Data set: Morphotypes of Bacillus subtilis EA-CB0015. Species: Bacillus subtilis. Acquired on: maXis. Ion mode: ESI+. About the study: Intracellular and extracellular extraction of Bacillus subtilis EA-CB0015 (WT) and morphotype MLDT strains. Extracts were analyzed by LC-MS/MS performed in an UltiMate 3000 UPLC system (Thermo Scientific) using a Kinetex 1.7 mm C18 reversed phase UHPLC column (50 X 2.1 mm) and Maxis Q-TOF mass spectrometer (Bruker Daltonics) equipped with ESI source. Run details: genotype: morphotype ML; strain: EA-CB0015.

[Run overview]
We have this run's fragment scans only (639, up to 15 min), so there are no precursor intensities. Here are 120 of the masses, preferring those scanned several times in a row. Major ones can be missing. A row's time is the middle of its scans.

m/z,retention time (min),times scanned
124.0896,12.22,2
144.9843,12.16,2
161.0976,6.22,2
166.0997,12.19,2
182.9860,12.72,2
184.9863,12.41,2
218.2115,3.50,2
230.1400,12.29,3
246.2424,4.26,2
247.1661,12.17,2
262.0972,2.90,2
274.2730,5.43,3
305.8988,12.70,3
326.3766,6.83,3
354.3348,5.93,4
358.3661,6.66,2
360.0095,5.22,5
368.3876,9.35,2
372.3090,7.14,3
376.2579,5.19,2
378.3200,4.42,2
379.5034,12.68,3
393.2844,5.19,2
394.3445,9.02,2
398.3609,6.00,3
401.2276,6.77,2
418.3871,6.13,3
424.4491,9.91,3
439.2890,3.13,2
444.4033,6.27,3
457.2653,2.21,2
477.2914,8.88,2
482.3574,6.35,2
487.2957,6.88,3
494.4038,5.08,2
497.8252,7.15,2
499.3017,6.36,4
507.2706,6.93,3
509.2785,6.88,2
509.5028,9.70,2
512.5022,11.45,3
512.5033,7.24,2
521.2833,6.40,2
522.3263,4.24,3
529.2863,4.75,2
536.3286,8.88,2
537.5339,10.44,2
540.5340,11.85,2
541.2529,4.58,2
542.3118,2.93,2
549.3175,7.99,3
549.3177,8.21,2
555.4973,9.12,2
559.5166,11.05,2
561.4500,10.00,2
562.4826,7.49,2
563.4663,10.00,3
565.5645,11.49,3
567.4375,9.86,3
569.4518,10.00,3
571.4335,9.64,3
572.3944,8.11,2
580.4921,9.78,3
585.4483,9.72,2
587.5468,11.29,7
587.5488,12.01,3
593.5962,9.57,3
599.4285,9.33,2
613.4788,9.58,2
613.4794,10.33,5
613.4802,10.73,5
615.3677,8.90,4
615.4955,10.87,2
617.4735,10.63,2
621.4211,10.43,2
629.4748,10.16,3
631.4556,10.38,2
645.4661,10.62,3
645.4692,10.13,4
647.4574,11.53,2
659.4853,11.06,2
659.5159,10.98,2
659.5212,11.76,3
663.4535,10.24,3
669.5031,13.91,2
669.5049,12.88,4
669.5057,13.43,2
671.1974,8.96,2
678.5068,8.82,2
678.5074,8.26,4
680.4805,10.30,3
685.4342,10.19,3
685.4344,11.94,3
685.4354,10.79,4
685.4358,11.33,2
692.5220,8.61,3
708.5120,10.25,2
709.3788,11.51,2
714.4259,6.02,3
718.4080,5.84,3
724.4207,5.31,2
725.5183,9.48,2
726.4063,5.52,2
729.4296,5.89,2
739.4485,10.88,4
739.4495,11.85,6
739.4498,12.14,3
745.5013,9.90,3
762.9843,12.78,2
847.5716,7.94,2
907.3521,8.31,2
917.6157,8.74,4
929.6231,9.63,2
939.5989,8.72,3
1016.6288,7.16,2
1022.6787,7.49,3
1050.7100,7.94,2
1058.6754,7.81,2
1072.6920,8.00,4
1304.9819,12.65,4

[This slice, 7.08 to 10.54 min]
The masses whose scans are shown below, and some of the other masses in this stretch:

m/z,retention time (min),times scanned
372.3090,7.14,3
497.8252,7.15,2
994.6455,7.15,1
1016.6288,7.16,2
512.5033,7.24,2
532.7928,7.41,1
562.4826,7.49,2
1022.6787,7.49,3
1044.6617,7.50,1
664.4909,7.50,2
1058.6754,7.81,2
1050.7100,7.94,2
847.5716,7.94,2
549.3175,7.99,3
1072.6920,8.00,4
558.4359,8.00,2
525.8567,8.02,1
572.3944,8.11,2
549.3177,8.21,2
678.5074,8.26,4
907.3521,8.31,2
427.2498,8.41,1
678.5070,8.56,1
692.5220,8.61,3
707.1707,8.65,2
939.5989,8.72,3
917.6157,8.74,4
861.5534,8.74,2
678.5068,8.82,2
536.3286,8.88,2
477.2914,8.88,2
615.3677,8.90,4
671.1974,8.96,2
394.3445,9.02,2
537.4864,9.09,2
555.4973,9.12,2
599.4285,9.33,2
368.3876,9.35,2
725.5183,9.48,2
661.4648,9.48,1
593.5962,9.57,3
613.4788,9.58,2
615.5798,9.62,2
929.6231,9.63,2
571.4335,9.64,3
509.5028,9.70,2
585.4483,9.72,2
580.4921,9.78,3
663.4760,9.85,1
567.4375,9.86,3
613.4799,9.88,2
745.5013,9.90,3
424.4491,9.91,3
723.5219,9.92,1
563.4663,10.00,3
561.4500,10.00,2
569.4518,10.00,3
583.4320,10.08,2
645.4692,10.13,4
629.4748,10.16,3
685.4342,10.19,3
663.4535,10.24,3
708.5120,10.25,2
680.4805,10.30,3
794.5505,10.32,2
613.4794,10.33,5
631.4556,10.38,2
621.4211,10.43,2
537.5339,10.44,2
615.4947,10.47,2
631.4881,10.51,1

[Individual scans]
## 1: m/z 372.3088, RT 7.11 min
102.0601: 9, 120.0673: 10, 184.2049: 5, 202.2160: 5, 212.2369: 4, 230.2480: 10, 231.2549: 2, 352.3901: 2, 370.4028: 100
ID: Best ion formula, uncertain: C21H42NO4+. Some main peaks are unassigned, so the spectrum may be mixed.

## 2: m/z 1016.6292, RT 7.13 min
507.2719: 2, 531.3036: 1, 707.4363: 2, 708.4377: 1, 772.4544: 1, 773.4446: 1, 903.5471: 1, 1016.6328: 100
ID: Tentatively Lipopeptide NO, CC(C)CCCCCCC1CC(=O)NC(CCC(=O)O)C(=O)NC(CC(C)C)C(=O)NC(CC(C)C)C(=O)NC(C(C)C)C(=O)NC(CC(=O)O)C(=O)NC(CC(C)C)C(=O)NC(CC(C)C)C(=O)O1 or a related isomer (C50H87N7O13, [M+Na]+). Another ion of the same compound would help confirm this. (p = 0.51)

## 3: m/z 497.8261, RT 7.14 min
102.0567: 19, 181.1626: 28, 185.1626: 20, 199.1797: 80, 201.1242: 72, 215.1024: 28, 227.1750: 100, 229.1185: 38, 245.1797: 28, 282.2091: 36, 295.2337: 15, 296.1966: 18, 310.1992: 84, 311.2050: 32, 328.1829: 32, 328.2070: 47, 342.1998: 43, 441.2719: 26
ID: Unassigned.

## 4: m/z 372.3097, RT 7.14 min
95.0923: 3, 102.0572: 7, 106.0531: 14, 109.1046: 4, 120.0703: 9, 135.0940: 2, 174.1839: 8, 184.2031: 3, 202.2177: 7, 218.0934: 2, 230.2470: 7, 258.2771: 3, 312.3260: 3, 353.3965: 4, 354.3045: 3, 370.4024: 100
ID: Best ion formula, uncertain: C21H42NO4+. Some main peaks are unassigned, so the spectrum may be mixed.

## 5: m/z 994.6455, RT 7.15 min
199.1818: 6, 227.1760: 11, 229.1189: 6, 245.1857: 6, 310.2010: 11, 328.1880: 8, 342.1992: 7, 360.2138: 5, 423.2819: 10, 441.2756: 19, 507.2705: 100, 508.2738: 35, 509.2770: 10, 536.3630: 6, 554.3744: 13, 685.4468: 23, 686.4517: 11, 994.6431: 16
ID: Appears at about the same time as scan 2, and together they fit one molecule, C50H87N7O13, as [M+Na]+ there and [M+H]+ here. Tentatively Lipopeptide NO, CC(C)CCCCCCC1CC(=O)NC(CCC(=O)O)C(=O)NC(CC(C)C)C(=O)NC(CC(C)C)C(=O)NC(C(C)C)C(=O)NC(CC(=O)O)C(=O)NC(CC(C)C)C(=O)NC(CC(C)C)C(=O)O1 or a related isomer (C50H87N7O13, [M+H]+). (p = 0.52). Class: Peptidomimetics. This scan alone may not settle the call.
Assigned peaks: 199.1818: C11H23N2O+ | 227.1760: C12H23N2O2+ | 245.1857: C12H25N2O3+ | 994.6431: C50H88N7O13+ precursor

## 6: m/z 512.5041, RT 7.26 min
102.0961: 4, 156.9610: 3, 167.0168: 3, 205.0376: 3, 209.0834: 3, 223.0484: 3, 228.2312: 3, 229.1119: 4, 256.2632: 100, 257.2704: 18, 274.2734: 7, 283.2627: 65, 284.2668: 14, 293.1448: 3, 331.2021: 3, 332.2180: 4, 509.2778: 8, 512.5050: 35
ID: Composition C32H66NO3+; not identified further. (p = 0.99).
Assigned peaks: 256.2632: C16H34NO+ | 274.2734: C16H36NO2+ | 283.2627: C18H35O2+ | 512.5050: C32H66NO3+ precursor

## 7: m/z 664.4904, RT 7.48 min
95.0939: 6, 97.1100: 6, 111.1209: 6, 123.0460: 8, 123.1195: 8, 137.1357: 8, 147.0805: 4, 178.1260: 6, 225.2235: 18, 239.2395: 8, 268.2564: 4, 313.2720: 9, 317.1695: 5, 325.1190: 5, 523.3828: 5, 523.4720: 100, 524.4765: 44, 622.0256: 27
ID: Fragments are those of a phosphatidylethanolamine. Mass fits PE 30:0, C35H70NO8P, as [M+H]+.
Assigned peaks: 147.0805: C10H11O+ | 225.2235: C15H29O+ | 239.2395: C16H31O+ | 313.2720: C19H37O3+ | 325.1190: C16H22O5P+ | 523.4720: C33H63O4+

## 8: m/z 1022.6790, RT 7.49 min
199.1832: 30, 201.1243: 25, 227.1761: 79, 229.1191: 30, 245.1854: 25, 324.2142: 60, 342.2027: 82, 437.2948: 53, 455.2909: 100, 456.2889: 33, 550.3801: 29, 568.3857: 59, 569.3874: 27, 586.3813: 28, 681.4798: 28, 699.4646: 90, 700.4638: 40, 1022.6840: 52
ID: Tentatively [Leu4]Surfactin, CC(C)CCCCCCCC1CC(=O)NC(CCC(=O)O)C(=O)NC(CC(C)C)C(=O)NC(CC(C)C)C(=O)NC(CC(C)C)C(=O)NC(CC(=O)O)C(=O)NC(CC(C)C)C(=O)NC(CC(C)C)C(=O)O1 or a related isomer (C52H91N7O13, [M+H]+). (p = 0.52).
Assigned peaks: 201.1243: C9H17N2O3+ | 227.1761: C12H23N2O2+ | 245.1854: C12H25N2O3+ | 1022.6840: C52H92N7O13+ precursor

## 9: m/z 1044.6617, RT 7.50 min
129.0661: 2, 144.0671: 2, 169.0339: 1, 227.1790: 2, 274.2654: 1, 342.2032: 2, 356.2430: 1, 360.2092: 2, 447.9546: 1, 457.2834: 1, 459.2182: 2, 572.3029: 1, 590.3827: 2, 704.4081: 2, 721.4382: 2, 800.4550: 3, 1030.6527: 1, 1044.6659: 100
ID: Elutes with scan 8, and the two masses fit one molecule, C52H91N7O13, as [M+H]+ there and [M+Na]+ here. From this scan alone: Likely Surfactin B, CC(C)CCCCCCCCC1CC(=O)NC(CCC(=O)O)C(=O)NC(CC(C)C)C(=O)NC(CC(C)C)C(=O)NC(C(C)C)C(=O)NC(CC(=O)O)C(=O)NC(CC(C)C)C(=O)NC(CC(C)C)C(=O)O1 or a close isomer (C52H91N7O13, [M+Na]+). This scan alone may not settle the call. (p = 0.77).
Assigned peaks: 129.0661: C5H9N2O2+ | 144.0671: C6H10NO3+ | 1044.6659: C52H91N7NaO13+ precursor
Chance of each structure for C52H91N7O13 [M+Na]+: Surfactin B, CC(C)CCCCCCCCC1CC(=O)NC(CCC(=O)O)C(=O)NC(CC(C)C)C(=O)NC(CC(C)C)C(=O)NC(C(C)C)C(=O)NC(CC(=O)O)C(=O)NC(CC(C)C)C(=O)NC(CC(C)C)C(=O)O1 20% | Surfactin, CCCCCCCCCCCC1CC(=O)NC(CCC(=O)O)C(=O)NC(CC(C)C)C(=O)NC(CC(C)C)C(=O)NC(C(C)C)C(=O)NC(CC(=O)O)C(=O)NC(CC(C)C)C(=O)NC(CC(C)C)C(=O)O1 7% | [Leu4]Surfactin, CC(C)CCCCCCCC1CC(=O)NC(CCC(=O)O)C(=O)NC(CC(C)C)C(=O)NC(CC(C)C)C(=O)NC(CC(C)C)C(=O)NC(CC(=O)O)C(=O)NC(CC(C)C)C(=O)NC(CC(C)C)C(=O)O1 3% | none of these 70%

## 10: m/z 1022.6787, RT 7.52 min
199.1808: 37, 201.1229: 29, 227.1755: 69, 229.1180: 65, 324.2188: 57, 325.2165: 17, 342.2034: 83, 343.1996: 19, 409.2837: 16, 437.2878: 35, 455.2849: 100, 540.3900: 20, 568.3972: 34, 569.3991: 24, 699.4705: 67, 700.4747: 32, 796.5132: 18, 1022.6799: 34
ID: Comes out with scan 9, and together they fit one molecule, C52H91N7O13, as [M+Na]+ there and [M+H]+ here. That would make the ion C52H92N7O13+.
Assigned peaks: 199.1808: C11H23N2O+ | 201.1229: C9H17N2O3+ | 227.1755: C12H23N2O2+ | 229.1180: C10H17N2O4+ | 1022.6799: C52H92N7O13+ precursor
Chance of each structure for C52H91N7O13 [M+H]+: Surfactin B, CC(C)CCCCCCCCC1CC(=O)NC(CCC(=O)O)C(=O)NC(CC(C)C)C(=O)NC(CC(C)C)C(=O)NC(C(C)C)C(=O)NC(CC(=O)O)C(=O)NC(CC(C)C)C(=O)NC(CC(C)C)C(=O)O1 10% | [Leu4]Surfactin, CC(C)CCCCCCCC1CC(=O)NC(CCC(=O)O)C(=O)NC(CC(C)C)C(=O)NC(CC(C)C)C(=O)NC(CC(C)C)C(=O)NC(CC(=O)O)C(=O)NC(CC(C)C)C(=O)NC(CC(C)C)C(=O)O1 7% | Surfactin, CCCCCCCCCCCC1CC(=O)NC(CCC(=O)O)C(=O)NC(CC(C)C)C(=O)NC(CC(C)C)C(=O)NC(C(C)C)C(=O)NC(CC(=O)O)C(=O)NC(CC(C)C)C(=O)NC(CC(C)C)C(=O)O1 4% | none of these 79%

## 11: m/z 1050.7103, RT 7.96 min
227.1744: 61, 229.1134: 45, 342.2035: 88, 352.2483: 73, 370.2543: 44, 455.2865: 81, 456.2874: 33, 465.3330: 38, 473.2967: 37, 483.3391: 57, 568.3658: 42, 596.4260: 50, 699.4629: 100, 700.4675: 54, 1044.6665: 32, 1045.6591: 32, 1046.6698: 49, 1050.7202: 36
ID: Likely formula C54H95N7O13 ([M+H]+, ion C54H96N7O13+). (p = 0.96)

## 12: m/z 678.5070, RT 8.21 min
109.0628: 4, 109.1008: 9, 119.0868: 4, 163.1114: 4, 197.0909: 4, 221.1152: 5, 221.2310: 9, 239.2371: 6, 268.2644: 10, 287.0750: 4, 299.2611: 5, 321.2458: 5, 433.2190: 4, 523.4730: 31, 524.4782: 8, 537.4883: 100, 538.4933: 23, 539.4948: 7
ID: Lipid: PE 31:0 (C36H72NO8P, [M+H]+).
Assigned peaks: 109.1008: C8H13+ | 163.1114: C11H15O+ | 239.2371: C16H31O+ | 268.2644: C17H34NO+ | 523.4730: C33H63O4+ | 537.4883: C34H65O4+

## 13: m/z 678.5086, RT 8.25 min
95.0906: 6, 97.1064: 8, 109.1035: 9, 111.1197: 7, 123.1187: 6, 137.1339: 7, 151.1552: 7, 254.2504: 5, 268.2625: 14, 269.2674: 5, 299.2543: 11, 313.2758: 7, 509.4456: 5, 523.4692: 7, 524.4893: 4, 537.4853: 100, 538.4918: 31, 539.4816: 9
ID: Lipid: PE 31:0 (C36H72NO8P, [M+H]+).
Assigned peaks: 137.1339: C10H17+ | 254.2504: C16H32NO+ | 268.2625: C17H34NO+ | 313.2758: C19H37O3+ | 537.4853: C34H65O4+

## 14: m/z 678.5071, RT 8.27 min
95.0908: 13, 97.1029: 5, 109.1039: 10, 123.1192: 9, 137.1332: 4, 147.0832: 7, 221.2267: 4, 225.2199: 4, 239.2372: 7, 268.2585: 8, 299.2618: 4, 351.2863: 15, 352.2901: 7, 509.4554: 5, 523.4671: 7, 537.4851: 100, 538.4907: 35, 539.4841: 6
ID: PE 31:0, C36H72NO8P, [M+H]+; phosphatidylethanolamine by its class-specific fragments.
Assigned peaks: 137.1332: C10H17+ | 221.2267: C16H29+ | 239.2372: C16H31O+ | 509.4554: C32H61O4+

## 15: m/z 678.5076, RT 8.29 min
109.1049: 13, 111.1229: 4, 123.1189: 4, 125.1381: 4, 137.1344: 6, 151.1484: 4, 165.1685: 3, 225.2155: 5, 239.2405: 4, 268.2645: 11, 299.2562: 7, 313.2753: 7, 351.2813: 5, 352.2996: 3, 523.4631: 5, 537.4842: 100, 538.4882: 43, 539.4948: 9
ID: [M+H]+ of PE 31:0, C36H72NO8P (rule-based lipid annotation).
Assigned peaks: 151.1484: C11H19+ | 268.2645: C17H34NO+ | 299.2562: C18H35O3+ | 313.2753: C19H37O3+

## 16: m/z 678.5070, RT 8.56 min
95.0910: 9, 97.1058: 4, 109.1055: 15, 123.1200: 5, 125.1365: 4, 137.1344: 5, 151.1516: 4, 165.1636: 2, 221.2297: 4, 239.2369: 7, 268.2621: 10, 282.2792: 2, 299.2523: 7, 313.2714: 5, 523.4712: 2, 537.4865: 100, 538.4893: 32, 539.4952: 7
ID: Fragments are those of a phosphatidylethanolamine. Mass fits PE 31:0, C36H72NO8P, as [M+H]+.
Assigned peaks: 239.2369: C16H31O+ | 268.2621: C17H34NO+ | 537.4865: C34H65O4+

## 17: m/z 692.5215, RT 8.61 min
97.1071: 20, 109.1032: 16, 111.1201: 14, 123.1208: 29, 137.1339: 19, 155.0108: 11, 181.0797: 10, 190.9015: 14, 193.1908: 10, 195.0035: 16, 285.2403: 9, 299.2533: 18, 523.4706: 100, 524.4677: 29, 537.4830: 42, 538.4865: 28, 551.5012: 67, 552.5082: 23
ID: Level 3: PE 32:0 | C37H74NO8P | [M+H]+.
Assigned peaks: 137.1339: C10H17+ | 155.0108: C3H8O5P+ | 523.4706: C33H63O4+ | 524.4677: C32H62NO4+ | 538.4865: C33H64NO4+ | 551.5012: C35H67O4+

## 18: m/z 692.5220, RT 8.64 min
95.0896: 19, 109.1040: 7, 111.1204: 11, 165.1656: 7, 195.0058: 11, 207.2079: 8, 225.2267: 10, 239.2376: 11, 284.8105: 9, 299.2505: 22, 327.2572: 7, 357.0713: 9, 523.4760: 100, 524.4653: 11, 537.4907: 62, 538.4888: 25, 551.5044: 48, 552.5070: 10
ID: phosphatidylethanolamine; PE 32:0; C37H74NO8P; [M+H]+. Sum composition; the individual chains are not resolved.
Assigned peaks: 165.1656: C12H21+ | 195.0058: C5H8O6P+ | 239.2376: C16H31O+ | 523.4760: C33H63O4+ | 537.4907: C34H65O4+ | 551.5044: C35H67O4+

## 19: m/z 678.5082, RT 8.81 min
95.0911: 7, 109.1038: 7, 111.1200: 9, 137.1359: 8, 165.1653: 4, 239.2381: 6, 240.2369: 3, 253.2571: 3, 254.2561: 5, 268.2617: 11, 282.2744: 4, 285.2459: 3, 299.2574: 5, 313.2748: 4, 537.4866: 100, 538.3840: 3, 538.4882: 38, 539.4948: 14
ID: [M+H]+ of PE 31:0, C36H72NO8P (rule-based lipid annotation).
Assigned peaks: 239.2381: C16H31O+ | 299.2574: C18H35O3+ | 537.4866: C34H65O4+

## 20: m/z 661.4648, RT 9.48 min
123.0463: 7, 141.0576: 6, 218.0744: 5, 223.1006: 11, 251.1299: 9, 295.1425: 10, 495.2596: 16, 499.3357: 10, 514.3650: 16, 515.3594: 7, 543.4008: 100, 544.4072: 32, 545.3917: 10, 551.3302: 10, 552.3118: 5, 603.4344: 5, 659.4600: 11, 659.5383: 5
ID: Best ion formula, uncertain: C37H66NaO8+. This spectrum alone may not be enough to confirm it. (p = 0.63).
Assigned peaks: 251.1299: C14H19O4+ | 543.4008: C32H56NaO5+

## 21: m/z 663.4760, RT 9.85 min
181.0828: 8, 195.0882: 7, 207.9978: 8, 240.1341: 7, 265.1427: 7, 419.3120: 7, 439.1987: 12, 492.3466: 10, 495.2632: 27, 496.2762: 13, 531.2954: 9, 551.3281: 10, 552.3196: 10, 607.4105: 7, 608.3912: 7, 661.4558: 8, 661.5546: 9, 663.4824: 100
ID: Best ion formula, uncertain: C37H68NaO8+. This spectrum alone may not be enough to confirm it.

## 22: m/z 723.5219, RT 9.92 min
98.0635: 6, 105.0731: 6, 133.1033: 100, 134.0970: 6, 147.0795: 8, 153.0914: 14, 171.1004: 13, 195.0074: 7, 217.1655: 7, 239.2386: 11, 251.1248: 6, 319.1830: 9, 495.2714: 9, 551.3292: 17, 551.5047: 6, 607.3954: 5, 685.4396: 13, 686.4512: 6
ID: Best ion formula, uncertain: C38H76O10P+. This scan alone may not settle the call. Some main peaks are unassigned, so the spectrum may be mixed.

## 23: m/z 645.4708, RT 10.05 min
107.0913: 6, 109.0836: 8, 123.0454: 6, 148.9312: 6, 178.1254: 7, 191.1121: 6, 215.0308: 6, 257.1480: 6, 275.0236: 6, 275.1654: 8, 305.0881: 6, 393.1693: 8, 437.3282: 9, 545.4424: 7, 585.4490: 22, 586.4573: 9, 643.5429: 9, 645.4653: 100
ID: Losses from the precursor: C2H4O2 to 585.4490. By mass alone: 123.0454 C7H7O2+.

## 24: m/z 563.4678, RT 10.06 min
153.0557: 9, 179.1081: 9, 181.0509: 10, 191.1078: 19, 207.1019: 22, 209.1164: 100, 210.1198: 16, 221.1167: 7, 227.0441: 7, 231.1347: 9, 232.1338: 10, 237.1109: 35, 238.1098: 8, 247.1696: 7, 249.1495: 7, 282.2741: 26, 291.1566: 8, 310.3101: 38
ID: Likely formula C35H62O5 ([M+H]+, ion C35H63O5+). This scan alone may not settle the call. (p = 0.88).
Assigned peaks: 153.0557: C8H9O3+ | 179.1081: C11H15O2+ | 181.0509: C9H9O4+ | 191.1078: C12H15O2+ | 207.1019: C12H15O3+ | 209.1164: C12H17O3+ | 221.1167: C13H17O3+ | 237.1109: C13H17O4+ | 247.1696: C16H23O2+ | 249.1495: C15H21O3+

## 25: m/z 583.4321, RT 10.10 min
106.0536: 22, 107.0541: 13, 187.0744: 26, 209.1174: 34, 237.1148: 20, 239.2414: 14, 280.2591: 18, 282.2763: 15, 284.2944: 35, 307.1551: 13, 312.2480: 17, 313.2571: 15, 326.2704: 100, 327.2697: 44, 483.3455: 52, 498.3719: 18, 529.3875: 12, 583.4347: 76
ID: Best ion formula, uncertain: C35H60NaO5+. Another ion of the same compound would help confirm this.

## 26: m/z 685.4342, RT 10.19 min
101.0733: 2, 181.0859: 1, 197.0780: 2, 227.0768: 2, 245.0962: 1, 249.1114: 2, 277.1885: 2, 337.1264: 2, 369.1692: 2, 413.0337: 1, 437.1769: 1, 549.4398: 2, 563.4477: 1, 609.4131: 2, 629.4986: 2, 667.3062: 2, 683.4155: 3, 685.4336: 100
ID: Composition C42H63NaO4P+; not identified further. Another ion of the same compound would help confirm this.

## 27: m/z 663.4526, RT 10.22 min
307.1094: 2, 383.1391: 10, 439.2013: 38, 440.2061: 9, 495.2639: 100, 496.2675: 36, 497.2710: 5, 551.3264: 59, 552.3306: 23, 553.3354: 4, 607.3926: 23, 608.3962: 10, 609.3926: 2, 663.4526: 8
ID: Tris(2,4-di-tert-butylphenyl)phosphate, C42H63O4P, [M+H]+, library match (level 2). SMILES CC(C)(C)c1ccc(OP(=O)(Oc2ccc(C(C)(C)C)cc2C(C)(C)C)Oc2ccc(C(C)(C)C)cc2C(C)(C)C)c(C(C)(C)C)c1. Belongs to Organic acids and derivatives > Organic phosphoric acids and derivatives.
Assigned peaks: 383.1391: C22H24O4P+ | 439.2013: C26H32O4P+ | 495.2639: C30H40O4P+ | 551.3264: C34H48O4P+ | 607.3926: C38H56O4P+ loss of C4H8 | 663.4526: C42H64O4P+ precursor

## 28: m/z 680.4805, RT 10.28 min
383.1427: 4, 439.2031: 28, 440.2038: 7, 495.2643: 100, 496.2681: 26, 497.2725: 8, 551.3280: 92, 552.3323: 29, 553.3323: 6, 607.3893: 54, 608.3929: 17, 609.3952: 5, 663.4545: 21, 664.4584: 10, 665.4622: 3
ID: Appears at about the same time as scan 27, and the two masses fit one molecule, C42H63O4P, as [M+H]+ there and [M+NH4]+ here. [M+NH4]+ of C42H63O4P, probably Tris(2,4-di-tert-butylphenyl)phosphate, CC(C)(C)c1ccc(OP(=O)(Oc2ccc(C(C)(C)C)cc2C(C)(C)C)Oc2ccc(C(C)(C)C)cc2C(C)(C)C)c(C(C)(C)C)c1. (p = 0.80). Class: Organic phosphoric acids and derivatives.
Assigned peaks: 439.2031: C26H32O4P+ | 495.2643: C30H40O4P+ | 551.3280: C34H48O4P+ | 607.3893: C38H56O4P+ loss of C4H11N | 663.4545: C42H64O4P+ loss of NH3
Chance of each structure for C42H63O4P [M+NH4]+: Tris(2,4-di-tert-butylphenyl)phosphate, CC(C)(C)c1ccc(OP(=O)(Oc2ccc(C(C)(C)C)cc2C(C)(C)C)Oc2ccc(C(C)(C)C)cc2C(C)(C)C)c(C(C)(C)C)c1 80% | none of these 20%

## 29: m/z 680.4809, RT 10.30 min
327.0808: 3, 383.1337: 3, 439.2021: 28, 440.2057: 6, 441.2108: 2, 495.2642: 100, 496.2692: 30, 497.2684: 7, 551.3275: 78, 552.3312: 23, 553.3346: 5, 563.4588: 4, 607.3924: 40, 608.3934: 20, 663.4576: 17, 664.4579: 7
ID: Appears at about the same time as scan 27, and the two masses fit one molecule, C42H63O4P, as [M+H]+ there and [M+NH4]+ here. [M+NH4]+ of C42H63O4P, probably Tris(2,4-di-tert-butylphenyl)phosphate, CC(C)(C)c1ccc(OP(=O)(Oc2ccc(C(C)(C)C)cc2C(C)(C)C)Oc2ccc(C(C)(C)C)cc2C(C)(C)C)c(C(C)(C)C)c1. (p = 0.80).
Assigned peaks: 439.2021: C26H32O4P+ | 495.2642: C30H40O4P+ | 551.3275: C34H48O4P+ | 607.3924: C38H56O4P+ loss of C4H11N | 608.3934: C37H55NO4P+ loss of C5H12 | 663.4576: C42H64O4P+ loss of NH3
Chance of each structure for C42H63O4P [M+NH4]+: Tris(2,4-di-tert-butylphenyl)phosphate, CC(C)(C)c1ccc(OP(=O)(Oc2ccc(C(C)(C)C)cc2C(C)(C)C)Oc2ccc(C(C)(C)C)cc2C(C)(C)C)c(C(C)(C)C)c1 80% | none of these 20%

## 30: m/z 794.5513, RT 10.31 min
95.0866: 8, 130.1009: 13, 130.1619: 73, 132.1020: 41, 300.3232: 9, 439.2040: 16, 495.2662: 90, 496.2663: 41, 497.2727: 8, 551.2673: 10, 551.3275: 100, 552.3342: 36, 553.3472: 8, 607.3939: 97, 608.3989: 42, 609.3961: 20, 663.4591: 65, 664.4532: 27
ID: By mass alone: 95.0866 C7H11+.

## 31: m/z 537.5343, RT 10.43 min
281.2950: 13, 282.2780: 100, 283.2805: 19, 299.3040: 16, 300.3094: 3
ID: Tentatively N-[2-(hexadecanoylamino)ethyl]hexadecanamide, CCCCCCCCCCCCCCCC(=O)NCCNC(=O)CCCCCCCCCCCCCCC or a related isomer (C34H68N2O2, [M+H]+). (p = 0.68). Class: Fatty Acyls.
Assigned peaks: 281.2950: C18H37N2+ | 282.2780: C18H36NO+ | 299.3040: C18H39N2O+

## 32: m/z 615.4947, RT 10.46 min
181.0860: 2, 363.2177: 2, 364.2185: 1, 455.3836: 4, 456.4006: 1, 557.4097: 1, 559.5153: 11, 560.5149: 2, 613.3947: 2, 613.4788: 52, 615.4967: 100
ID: Formula candidates: C34H67N2O7+, score 0.08.

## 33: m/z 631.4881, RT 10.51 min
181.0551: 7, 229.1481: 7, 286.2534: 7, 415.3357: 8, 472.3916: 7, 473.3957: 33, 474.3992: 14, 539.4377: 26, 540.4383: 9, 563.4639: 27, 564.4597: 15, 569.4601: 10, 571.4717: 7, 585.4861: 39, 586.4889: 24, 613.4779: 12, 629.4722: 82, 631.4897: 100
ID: Losses from the precursor: H2O to 613.4779, CH2O2 to 585.4861.

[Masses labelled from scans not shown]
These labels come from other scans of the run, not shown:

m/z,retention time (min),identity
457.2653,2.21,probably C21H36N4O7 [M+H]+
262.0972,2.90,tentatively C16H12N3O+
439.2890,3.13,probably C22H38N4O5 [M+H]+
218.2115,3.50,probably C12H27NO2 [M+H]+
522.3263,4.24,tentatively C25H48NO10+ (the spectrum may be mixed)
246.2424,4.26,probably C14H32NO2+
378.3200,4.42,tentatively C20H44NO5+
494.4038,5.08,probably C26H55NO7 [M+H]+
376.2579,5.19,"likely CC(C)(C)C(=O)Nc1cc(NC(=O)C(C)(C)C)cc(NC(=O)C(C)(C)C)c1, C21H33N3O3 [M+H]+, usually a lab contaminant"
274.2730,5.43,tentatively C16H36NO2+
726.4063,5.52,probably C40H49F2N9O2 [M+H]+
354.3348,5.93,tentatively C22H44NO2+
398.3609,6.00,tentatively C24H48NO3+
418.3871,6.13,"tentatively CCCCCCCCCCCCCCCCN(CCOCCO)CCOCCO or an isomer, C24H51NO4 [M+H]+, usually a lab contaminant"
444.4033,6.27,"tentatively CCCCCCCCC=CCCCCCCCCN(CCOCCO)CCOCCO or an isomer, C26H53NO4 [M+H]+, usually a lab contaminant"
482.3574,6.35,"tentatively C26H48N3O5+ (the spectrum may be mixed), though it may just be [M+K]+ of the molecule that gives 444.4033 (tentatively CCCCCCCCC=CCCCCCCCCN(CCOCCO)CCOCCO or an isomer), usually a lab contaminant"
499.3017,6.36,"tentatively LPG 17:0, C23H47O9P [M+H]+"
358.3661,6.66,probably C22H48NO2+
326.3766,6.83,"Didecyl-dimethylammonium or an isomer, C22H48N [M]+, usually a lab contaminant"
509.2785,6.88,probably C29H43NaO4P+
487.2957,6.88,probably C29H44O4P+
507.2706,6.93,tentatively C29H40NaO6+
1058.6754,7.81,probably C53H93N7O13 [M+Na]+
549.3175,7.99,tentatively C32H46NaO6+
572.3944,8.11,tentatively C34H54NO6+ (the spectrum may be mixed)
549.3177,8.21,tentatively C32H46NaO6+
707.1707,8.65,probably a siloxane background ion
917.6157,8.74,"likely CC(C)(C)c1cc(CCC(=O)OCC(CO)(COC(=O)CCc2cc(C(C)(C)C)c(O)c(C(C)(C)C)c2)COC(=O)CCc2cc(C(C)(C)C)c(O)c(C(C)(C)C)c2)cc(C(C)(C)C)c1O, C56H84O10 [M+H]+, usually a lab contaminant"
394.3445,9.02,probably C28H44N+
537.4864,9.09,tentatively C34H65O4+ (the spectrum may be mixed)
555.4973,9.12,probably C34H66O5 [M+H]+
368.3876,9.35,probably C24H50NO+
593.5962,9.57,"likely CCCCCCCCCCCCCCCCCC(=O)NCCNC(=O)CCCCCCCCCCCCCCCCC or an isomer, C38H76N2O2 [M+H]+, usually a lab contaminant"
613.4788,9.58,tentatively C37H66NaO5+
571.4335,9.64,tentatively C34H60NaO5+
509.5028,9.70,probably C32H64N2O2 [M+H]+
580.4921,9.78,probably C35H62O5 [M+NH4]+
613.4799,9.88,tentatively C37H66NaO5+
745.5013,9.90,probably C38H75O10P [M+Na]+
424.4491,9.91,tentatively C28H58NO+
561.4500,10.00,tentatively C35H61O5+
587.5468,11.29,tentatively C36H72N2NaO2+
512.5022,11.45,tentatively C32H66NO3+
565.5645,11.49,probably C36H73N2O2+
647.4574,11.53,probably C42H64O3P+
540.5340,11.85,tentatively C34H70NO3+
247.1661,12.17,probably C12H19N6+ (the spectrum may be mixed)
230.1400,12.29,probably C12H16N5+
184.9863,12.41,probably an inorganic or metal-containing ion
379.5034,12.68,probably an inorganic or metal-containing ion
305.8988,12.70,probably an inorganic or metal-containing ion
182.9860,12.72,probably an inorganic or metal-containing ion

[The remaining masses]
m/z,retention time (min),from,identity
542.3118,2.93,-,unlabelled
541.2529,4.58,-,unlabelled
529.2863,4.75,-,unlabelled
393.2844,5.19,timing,"probably [M+NH4]+ of the molecule that gives 376.2579 (C21H33N3O3), usually a lab contaminant"
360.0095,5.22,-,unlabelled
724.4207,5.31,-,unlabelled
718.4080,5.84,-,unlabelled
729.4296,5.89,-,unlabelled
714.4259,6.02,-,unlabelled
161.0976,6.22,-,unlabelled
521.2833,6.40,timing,probably [M+Na]+ of the molecule that gives 499.3017 (tentatively LPG 17:0)
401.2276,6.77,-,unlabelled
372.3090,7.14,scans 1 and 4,tentatively C21H42NO4+ (the spectrum may be mixed)
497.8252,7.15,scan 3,unlabelled
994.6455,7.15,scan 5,"tentatively Lipopeptide NO or an isomer, C50H87N7O13 [M+H]+"
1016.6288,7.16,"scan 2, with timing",probably [M+Na]+ of the molecule that gives 994.6455 (tentatively Lipopeptide NO or an isomer)
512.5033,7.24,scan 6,C32H66NO3+
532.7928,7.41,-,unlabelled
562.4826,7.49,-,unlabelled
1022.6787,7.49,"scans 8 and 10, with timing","tentatively [Leu4]Surfactin or an isomer, C52H91N7O13 [M+H]+, though it may just be [M+H]+ of the molecule that gives 1044.6617 (likely Surfactin B or an isomer)"
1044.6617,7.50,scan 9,"likely Surfactin B or an isomer, C52H91N7O13 [M+Na]+"
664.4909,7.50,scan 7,"PE 30:0, C35H70NO8P [M+H]+"
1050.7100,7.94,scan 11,probably C54H95N7O13 [M+H]+
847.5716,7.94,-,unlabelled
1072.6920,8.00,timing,probably [M+Na]+ of the molecule that gives 1050.7100 (C54H95N7O13)
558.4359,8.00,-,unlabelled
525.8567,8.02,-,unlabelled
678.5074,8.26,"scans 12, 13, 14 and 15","PE 31:0, C36H72NO8P [M+H]+"
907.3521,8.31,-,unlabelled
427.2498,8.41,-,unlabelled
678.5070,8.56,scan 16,"PE 31:0, C36H72NO8P [M+H]+"
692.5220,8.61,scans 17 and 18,"PE 32:0, C37H74NO8P [M+H]+"
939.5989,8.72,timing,"probably [M+Na]+ of the molecule that gives 917.6157 (C56H84O10), usually a lab contaminant"
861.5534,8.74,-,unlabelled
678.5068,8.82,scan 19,"PE 31:0, C36H72NO8P [M+H]+"
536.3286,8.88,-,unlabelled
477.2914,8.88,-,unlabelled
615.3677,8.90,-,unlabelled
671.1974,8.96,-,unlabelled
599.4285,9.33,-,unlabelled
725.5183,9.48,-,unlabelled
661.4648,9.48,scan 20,tentatively C37H66NaO8+
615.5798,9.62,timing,"probably [M+Na]+ of the molecule that gives 593.5962 (C38H76N2O2), usually a lab contaminant"
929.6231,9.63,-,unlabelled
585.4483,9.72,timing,probably [M+Na]+ of the molecule that gives 580.4921 (C35H62O5)
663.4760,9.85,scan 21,tentatively C37H68NaO8+
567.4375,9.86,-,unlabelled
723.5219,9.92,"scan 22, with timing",probably [M+H]+ of the molecule that gives 745.5013 (C38H75O10P)
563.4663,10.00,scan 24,probably C35H62O5 [M+H]+
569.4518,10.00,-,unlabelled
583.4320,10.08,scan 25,tentatively C35H60NaO5+
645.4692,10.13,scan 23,unlabelled
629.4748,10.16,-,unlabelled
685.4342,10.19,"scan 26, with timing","probably [M+Na]+ of the molecule that gives 663.4535 (putatively Tris(2,4-di-tert-butylphenyl)phosphate), usually a lab contaminant"
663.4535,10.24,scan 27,"putatively Tris(2,4-di-tert-butylphenyl)phosphate, C42H63O4P [M+H]+, usually a lab contaminant"
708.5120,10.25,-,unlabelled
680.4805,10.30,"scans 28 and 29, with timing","probably [M+NH4]+ of the molecule that gives 663.4535 (putatively Tris(2,4-di-tert-butylphenyl)phosphate), usually a lab contaminant"
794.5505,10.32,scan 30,unlabelled
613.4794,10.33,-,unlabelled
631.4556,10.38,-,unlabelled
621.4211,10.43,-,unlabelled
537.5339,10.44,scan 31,"tentatively N-[2-(hexadecanoylamino)ethyl]hexadecanamide or an isomer, C34H68N2O2 [M+H]+, usually a lab contaminant"
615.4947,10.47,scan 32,unlabelled
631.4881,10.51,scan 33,unlabelled
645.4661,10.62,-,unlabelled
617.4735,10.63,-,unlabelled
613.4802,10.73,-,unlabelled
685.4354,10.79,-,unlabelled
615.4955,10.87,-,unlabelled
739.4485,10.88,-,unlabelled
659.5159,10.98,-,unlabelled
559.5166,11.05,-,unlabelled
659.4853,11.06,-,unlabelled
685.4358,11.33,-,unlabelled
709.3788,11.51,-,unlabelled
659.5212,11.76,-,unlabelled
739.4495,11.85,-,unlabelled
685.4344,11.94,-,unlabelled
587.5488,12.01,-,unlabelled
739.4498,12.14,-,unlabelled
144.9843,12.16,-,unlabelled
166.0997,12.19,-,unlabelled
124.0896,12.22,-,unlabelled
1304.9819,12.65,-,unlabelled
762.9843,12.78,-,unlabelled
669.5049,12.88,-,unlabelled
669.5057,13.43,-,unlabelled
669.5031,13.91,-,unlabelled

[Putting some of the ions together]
- At 5.19 min, 2 masses probably come from one molecule, likely CC(C)(C)C(=O)Nc1cc(NC(=O)C(C)(C)C)cc(NC(=O)C(C)(C)C)c1 (C21H33N3O3), usually a lab contaminant: 376.2579 [M+H]+ and 393.2844 [M+NH4]+.
- At 6.36 min, 2 masses probably come from one molecule, tentatively LPG 17:0 (C23H47O9P): 499.3017 [M+H]+ and 521.2833 [M+Na]+.
- At 7.15 min, 2 masses probably come from one molecule, tentatively Lipopeptide NO or an isomer (C50H87N7O13): 994.6455 [M+H]+ and 1016.6288 [M+Na]+.
- At 7.94 min, 2 masses probably come from one molecule, C54H95N7O13: 1050.7100 [M+H]+ and 1072.6920 [M+Na]+.
- At 8.74 min, 2 masses probably come from one molecule, likely CC(C)(C)c1cc(CCC(=O)OCC(CO)(COC(=O)CCc2cc(C(C)(C)C)c(O)c(C(C)(C)C)c2)COC(=O)CCc2cc(C(C)(C)C)c(O)c(C(C)(C)C)c2)cc(C(C)(C)C)c1O (C56H84O10), usually a lab contaminant: 917.6157 [M+H]+ and 939.5989 [M+Na]+.
- At 9.57 min, 2 masses probably come from one molecule, likely CCCCCCCCCCCCCCCCCC(=O)NCCNC(=O)CCCCCCCCCCCCCCCCC or an isomer (C38H76N2O2), usually a lab contaminant: 593.5962 [M+H]+ and 615.5798 [M+Na]+.
- At 9.78 min, 2 masses probably come from one molecule, C35H62O5: 580.4921 [M+NH4]+ and 585.4483 [M+Na]+.
- At 9.90 min, 2 masses probably come from one molecule, C38H75O10P: 745.5013 [M+Na]+ and 723.5219 [M+H]+.
- At 10.24 min, 3 masses probably come from one molecule, putatively Tris(2,4-di-tert-butylphenyl)phosphate (C42H63O4P), usually a lab contaminant: 663.4535 [M+H]+, 685.4342 [M+Na]+ and 680.4805 [M+NH4]+.